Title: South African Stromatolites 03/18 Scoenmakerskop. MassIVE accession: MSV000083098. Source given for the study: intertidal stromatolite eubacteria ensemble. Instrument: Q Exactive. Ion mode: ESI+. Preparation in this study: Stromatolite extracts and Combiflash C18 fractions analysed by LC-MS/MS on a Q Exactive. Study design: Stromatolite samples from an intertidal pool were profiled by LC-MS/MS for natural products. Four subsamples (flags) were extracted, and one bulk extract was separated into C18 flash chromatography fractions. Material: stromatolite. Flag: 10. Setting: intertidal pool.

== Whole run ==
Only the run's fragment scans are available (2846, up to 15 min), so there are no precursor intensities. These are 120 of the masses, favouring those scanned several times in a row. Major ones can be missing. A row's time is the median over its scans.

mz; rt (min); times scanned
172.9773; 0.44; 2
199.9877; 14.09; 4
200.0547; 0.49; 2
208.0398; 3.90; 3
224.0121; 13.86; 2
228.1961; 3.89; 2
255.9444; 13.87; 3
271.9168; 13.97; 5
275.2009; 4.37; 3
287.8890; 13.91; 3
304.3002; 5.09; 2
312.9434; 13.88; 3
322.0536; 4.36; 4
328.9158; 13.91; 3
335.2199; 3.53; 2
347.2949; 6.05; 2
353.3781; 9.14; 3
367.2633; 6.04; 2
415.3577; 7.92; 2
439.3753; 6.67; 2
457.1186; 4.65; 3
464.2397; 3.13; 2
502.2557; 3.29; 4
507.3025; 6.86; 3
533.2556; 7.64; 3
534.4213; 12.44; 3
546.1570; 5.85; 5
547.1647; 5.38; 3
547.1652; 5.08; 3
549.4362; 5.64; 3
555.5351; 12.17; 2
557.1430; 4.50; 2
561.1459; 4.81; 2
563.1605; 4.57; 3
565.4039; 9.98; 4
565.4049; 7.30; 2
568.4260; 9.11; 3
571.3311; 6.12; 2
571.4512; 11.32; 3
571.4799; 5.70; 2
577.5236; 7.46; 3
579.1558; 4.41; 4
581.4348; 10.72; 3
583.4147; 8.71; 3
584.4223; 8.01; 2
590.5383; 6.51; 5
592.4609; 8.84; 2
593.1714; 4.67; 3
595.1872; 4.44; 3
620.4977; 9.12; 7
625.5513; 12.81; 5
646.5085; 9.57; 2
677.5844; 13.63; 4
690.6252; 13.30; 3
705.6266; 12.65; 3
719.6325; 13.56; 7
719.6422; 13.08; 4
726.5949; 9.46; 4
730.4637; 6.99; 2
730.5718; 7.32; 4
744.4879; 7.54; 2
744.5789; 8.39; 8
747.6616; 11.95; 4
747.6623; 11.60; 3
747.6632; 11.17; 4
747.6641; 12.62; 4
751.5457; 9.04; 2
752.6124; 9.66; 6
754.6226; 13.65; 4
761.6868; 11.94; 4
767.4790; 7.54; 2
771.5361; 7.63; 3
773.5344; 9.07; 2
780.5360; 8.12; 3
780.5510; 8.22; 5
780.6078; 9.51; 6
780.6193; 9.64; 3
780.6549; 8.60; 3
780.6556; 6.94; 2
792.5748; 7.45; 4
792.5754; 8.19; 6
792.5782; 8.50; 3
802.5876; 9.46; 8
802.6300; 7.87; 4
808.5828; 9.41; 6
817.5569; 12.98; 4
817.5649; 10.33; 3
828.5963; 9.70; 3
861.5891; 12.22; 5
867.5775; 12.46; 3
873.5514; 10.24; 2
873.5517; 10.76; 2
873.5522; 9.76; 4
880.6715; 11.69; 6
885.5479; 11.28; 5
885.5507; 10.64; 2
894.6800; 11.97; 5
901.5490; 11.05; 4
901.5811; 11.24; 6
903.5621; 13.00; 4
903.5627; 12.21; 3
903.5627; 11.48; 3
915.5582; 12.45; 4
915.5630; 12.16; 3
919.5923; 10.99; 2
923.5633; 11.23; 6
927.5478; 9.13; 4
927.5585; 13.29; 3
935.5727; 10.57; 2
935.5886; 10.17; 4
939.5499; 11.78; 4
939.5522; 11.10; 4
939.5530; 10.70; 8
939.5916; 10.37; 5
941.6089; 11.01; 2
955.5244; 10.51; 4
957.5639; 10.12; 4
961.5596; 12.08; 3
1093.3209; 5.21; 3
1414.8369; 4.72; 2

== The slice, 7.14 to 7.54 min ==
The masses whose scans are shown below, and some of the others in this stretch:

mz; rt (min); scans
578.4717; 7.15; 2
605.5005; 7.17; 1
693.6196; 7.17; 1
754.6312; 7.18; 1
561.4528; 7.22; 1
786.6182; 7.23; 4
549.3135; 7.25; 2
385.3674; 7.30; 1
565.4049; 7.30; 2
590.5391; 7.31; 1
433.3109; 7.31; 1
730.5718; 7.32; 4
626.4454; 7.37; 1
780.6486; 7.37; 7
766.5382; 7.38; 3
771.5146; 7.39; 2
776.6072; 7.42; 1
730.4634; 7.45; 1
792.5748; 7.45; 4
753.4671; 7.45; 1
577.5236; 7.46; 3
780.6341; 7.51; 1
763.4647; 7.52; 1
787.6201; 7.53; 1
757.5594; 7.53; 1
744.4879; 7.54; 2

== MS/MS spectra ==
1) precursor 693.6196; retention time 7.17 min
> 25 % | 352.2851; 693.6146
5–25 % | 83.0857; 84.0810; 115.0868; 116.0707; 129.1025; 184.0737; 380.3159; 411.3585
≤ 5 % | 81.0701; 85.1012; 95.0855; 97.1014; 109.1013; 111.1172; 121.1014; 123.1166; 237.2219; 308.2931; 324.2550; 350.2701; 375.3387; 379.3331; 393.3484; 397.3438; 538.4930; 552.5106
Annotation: Low-mass fragments fit 129.1025 C6H13N2O+, 123.1166 C9H15+, 121.1014 C9H13+, 116.0707 C5H10NO2+, 115.0868 C5H11N2O+, 109.1013 C8H13+, 97.1014 C7H13+, 95.0855 C7H11+, 85.1012 C6H13+, 84.0810 C5H10N+, 83.0857 C6H11+, 81.0701 C6H9+. No formula scored well. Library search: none.

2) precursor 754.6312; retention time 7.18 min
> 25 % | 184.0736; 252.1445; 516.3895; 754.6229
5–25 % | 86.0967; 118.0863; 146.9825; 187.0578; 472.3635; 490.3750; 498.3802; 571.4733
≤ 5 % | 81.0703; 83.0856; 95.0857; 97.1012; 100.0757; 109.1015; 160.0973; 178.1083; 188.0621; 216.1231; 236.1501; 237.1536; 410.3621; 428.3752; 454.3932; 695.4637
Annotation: Low-mass fragments fit 118.0863 C5H12NO2+, 100.0757 C5H10NO+, 86.0967 C5H12N+. No formula scored well. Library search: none.

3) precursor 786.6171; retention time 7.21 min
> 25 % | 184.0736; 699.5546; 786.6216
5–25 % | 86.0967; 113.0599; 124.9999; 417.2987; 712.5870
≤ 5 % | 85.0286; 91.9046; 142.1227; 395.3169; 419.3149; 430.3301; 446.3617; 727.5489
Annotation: Low-mass fragments fit 113.0599 C6H9O2+, 86.0967 C5H12N+. No formula scored well. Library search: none.

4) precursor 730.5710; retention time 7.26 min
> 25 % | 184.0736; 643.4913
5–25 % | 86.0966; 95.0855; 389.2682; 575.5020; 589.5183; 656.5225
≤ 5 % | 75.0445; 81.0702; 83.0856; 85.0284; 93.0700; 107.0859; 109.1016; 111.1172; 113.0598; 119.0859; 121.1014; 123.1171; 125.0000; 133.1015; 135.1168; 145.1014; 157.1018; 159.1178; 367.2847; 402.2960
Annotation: Low-mass fragments fit 95.0855 C7H11+, 86.0966 C5H12N+. No formula scored well. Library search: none.

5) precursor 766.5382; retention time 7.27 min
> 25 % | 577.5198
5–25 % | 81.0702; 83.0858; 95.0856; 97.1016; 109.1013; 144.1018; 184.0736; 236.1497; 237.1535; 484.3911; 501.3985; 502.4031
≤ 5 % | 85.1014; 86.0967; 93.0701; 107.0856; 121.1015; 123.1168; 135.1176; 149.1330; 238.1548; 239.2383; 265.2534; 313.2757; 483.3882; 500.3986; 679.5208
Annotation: Ion formula probably C43H77NO8P+.
Peaks: 577.5198 C37H69O4+ | 502.4031 C28H57NO4P+ | 484.3911 C28H55NO3P+ | 236.1497 C10H22NO5+ | 184.0736 C5H15NO4P+ | 144.1018 C7H14NO2+ | 123.1168 C9H15+ | 121.1015 C9H13+ | 109.1013 C8H13+ | 97.1016 C7H13+ | 95.0856 C7H11+ | 85.1014 C6H13+ | 83.0858 C6H11+ | 81.0702 C6H9+

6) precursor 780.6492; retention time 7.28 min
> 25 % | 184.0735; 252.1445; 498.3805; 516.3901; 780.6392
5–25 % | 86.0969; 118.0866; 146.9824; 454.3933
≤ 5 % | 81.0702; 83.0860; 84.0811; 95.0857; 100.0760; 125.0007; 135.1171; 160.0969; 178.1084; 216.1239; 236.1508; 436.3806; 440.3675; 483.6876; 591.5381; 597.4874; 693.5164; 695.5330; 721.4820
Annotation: Low-mass fragments fit 118.0866 C5H12NO2+, 100.0760 C5H10NO+, 95.0857 C7H11+, 86.0969 C5H12N+. No formula scored well. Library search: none.

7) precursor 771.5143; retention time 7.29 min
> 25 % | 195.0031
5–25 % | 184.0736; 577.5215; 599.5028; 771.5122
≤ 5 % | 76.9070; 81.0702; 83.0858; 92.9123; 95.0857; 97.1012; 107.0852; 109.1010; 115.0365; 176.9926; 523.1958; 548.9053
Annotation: Ion formula probably C40H77NaO10P+.
Peaks: 771.5122 precursor | 577.5215 C37H69O4+ | 195.0031 C3H9NaO6P+ | 95.0857 C7H11+

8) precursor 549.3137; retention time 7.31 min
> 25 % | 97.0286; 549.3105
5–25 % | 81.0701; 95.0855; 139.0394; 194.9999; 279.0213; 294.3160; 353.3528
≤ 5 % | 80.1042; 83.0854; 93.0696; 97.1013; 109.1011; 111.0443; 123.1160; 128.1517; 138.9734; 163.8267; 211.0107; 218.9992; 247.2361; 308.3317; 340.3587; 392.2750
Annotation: Low-mass fragments fit 139.0394 C7H7O3+, 97.0286 C5H5O2+, 95.0855 C7H11+, 81.0701 C6H9+. Tentative formulas, best first: C24H45N4O10+, score 0.15. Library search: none.

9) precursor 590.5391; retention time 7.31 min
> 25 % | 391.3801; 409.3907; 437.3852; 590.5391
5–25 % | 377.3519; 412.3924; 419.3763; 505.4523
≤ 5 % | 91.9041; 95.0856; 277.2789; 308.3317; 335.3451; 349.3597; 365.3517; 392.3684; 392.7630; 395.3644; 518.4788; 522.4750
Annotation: Losses from the precursor: C5H8 to 522.4750. Low-mass fragments fit 95.0856 C7H11+. No formula scored well. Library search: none.

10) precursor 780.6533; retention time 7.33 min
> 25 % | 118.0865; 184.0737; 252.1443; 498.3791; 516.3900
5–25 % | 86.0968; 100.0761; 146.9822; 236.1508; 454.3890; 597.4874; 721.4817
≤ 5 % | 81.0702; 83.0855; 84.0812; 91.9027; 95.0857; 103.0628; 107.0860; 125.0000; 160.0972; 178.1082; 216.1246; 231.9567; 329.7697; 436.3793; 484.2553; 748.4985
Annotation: Low-mass fragments fit 118.0865 C5H12NO2+, 100.0761 C5H10NO+, 86.0968 C5H12N+. No formula scored well. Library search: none.

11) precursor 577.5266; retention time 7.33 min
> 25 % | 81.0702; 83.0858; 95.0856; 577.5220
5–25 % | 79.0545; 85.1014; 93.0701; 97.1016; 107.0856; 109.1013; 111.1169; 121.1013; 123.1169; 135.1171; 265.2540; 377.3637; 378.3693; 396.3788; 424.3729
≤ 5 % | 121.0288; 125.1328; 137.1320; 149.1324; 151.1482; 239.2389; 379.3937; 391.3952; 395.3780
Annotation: Low-mass fragments fit 151.1482 C11H19+, 149.1324 C11H17+, 137.1320 C10H17+, 135.1171 C10H15+, 125.1328 C9H17+, 123.1169 C9H15+, 121.1013 C9H13+, 111.1169 C8H15+, 109.1013 C8H13+, 107.0856 C8H11+, 97.1016 C7H13+, 95.0856 C7H11+, 93.0701 C7H9+, 85.1014 C6H13+, 83.0858 C6H11+, 81.0702 C6H9+, 79.0545 C6H7+. No formula scored well. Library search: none.

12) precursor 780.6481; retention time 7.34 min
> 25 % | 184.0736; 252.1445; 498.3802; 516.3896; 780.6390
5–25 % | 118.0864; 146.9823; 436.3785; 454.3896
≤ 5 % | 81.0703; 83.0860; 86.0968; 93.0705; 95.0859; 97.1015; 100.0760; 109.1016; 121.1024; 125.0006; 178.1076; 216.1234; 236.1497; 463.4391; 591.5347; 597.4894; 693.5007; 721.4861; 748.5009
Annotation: Low-mass fragments fit 118.0864 C5H12NO2+, 100.0760 C5H10NO+, 95.0859 C7H11+, 86.0968 C5H12N+. No formula scored well. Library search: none.

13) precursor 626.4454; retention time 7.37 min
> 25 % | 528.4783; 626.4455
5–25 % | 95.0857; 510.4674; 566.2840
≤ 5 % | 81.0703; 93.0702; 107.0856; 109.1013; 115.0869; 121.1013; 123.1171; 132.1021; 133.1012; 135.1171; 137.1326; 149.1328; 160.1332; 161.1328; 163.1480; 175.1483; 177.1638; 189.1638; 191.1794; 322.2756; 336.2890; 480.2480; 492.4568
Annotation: Ion formula probably C35H64NO6S+.
Peaks: 626.4455 precursor | 528.4783 C35H62NO2+ (H2O4S lost) | 336.2890 C21H38NO2+ | 191.1794 C14H23+ | 163.1480 C12H19+ | 160.1332 C8H18NO2+ | 149.1328 C11H17+ | 137.1326 C10H17+ | 132.1021 C6H14NO2+ | 121.1013 C9H13+ | 109.1013 C8H13+ | 95.0857 C7H11+ | 81.0703 C6H9+
Possible structures for C35H63NO6S [M+H]+ (probability): CC(CCC(OS(=O)(=O)O)C(O)C(O)CN)C1CCC2(C)C1CCC1(C)C2CCC2C3(C)CCCC(C)(C)C3CCC21C (in silico): 9% | CC(CCC(O)C(O)C(CN)OS(=O)(=O)O)C1CCC2(C)C1CCC1(C)C2CCC2C3(C)CCCC(C)(C)C3CCC21C (in silico): 6% | none of these: 85%

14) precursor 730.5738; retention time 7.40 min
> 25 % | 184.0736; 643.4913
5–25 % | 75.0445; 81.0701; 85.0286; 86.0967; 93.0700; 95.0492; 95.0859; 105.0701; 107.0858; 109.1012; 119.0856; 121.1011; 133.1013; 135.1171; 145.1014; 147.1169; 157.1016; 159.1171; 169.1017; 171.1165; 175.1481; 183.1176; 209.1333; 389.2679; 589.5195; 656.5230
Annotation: Level 4: C41H81NO7P+.
Peaks: 589.5195 C38H69O4+ | 389.2679 C24H37O4+ | 209.1333 C16H17+ | 184.0736 C5H15NO4P+ | 183.1176 C14H15+ | 175.1481 C13H19+ | 171.1165 C13H15+ | 169.1017 C13H13+ | 159.1171 C12H15+ | 157.1016 C12H13+ | 147.1169 C11H15+ | 145.1014 C11H13+ | 135.1171 C10H15+ | 133.1013 C10H13+ | 121.1011 C9H13+ | 119.0856 C9H11+ | 109.1012 C8H13+ | 107.0858 C8H11+ | 105.0701 C8H9+ | 95.0859 C7H11+ | 95.0492 C6H7O+ | 93.0700 C7H9+ | 86.0967 C5H12N+ | 85.0286 C4H5O2+ | 81.0701 C6H9+ | 75.0445 C3H7O2+

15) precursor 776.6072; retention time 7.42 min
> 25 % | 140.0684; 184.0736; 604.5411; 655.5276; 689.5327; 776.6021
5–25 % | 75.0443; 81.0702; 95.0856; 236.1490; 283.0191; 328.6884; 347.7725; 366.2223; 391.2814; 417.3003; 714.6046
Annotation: Low-mass fragments fit 95.0856 C7H11+, 81.0702 C6H9+, 75.0443 C3H7O2+. No formula scored well. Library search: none.

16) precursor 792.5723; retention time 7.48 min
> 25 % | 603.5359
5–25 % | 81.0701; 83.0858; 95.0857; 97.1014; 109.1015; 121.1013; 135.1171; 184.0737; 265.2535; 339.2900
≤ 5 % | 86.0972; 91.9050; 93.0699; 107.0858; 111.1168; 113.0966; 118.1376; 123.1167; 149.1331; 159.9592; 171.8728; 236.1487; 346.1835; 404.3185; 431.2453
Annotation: Ion formula C42H83NO10P+; adduct and structure open. Likely class: Glycerophospholipids.
Peaks: 603.5359 C39H71O4+ | 339.2900 C21H39O3+ | 265.2535 C18H33O+ | 184.0737 C5H15NO4P+ | 135.1171 C10H15+ | 123.1167 C9H15+ | 121.1013 C9H13+ | 109.1015 C8H13+ | 97.1014 C7H13+ | 95.0857 C7H11+ | 83.0858 C6H11+ | 81.0701 C6H9+

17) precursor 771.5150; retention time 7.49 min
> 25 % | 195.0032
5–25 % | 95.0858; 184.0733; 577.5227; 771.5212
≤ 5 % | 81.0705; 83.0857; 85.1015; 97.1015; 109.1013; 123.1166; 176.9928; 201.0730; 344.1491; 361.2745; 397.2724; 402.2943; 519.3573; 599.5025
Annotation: Ion formula probably C40H77NaO10P+.
Peaks: 771.5212 precursor | 195.0032 C3H9NaO6P+ | 176.9928 C3H7NaO5P+ | 95.0858 C7H11+

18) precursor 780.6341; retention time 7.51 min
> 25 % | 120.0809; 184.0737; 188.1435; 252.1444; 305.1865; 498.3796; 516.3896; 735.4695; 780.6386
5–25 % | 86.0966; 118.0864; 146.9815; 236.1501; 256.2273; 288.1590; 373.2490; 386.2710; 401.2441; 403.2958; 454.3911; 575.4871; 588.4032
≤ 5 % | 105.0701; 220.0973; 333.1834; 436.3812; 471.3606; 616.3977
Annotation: Low-mass fragments fit 120.0809 C8H10N+, 118.0864 C5H12NO2+, 105.0701 C8H9+, 86.0966 C5H12N+. No formula scored well. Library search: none.

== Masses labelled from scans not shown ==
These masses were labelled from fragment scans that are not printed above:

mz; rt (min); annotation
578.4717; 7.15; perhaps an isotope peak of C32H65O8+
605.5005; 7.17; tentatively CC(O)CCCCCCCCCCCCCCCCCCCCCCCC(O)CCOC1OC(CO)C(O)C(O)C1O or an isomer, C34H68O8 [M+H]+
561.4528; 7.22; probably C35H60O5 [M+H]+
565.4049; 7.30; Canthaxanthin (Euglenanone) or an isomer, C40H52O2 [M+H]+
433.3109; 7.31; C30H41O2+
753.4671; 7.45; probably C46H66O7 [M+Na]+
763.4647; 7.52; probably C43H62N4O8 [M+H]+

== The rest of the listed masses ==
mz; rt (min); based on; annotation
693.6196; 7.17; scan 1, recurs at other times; unknown (perhaps background, or a peak's tail)
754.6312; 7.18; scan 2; unknown
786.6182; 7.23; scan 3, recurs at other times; unknown (perhaps background, or a peak's tail)
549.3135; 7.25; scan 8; unknown
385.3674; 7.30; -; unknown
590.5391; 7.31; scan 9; unknown
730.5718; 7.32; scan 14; C41H81NO7P+
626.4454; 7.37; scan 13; tentatively C35H64NO6S+
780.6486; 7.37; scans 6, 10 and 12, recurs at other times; unknown (perhaps background, or a peak's tail)
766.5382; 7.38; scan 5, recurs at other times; tentatively C43H77NO8P+ (perhaps background, or a peak's tail)
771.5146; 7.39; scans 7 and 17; tentatively C40H77NaO10P+
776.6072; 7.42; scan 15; unknown
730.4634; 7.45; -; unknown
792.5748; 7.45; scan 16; C42H83NO10P+
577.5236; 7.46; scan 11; unknown
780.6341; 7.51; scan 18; unknown
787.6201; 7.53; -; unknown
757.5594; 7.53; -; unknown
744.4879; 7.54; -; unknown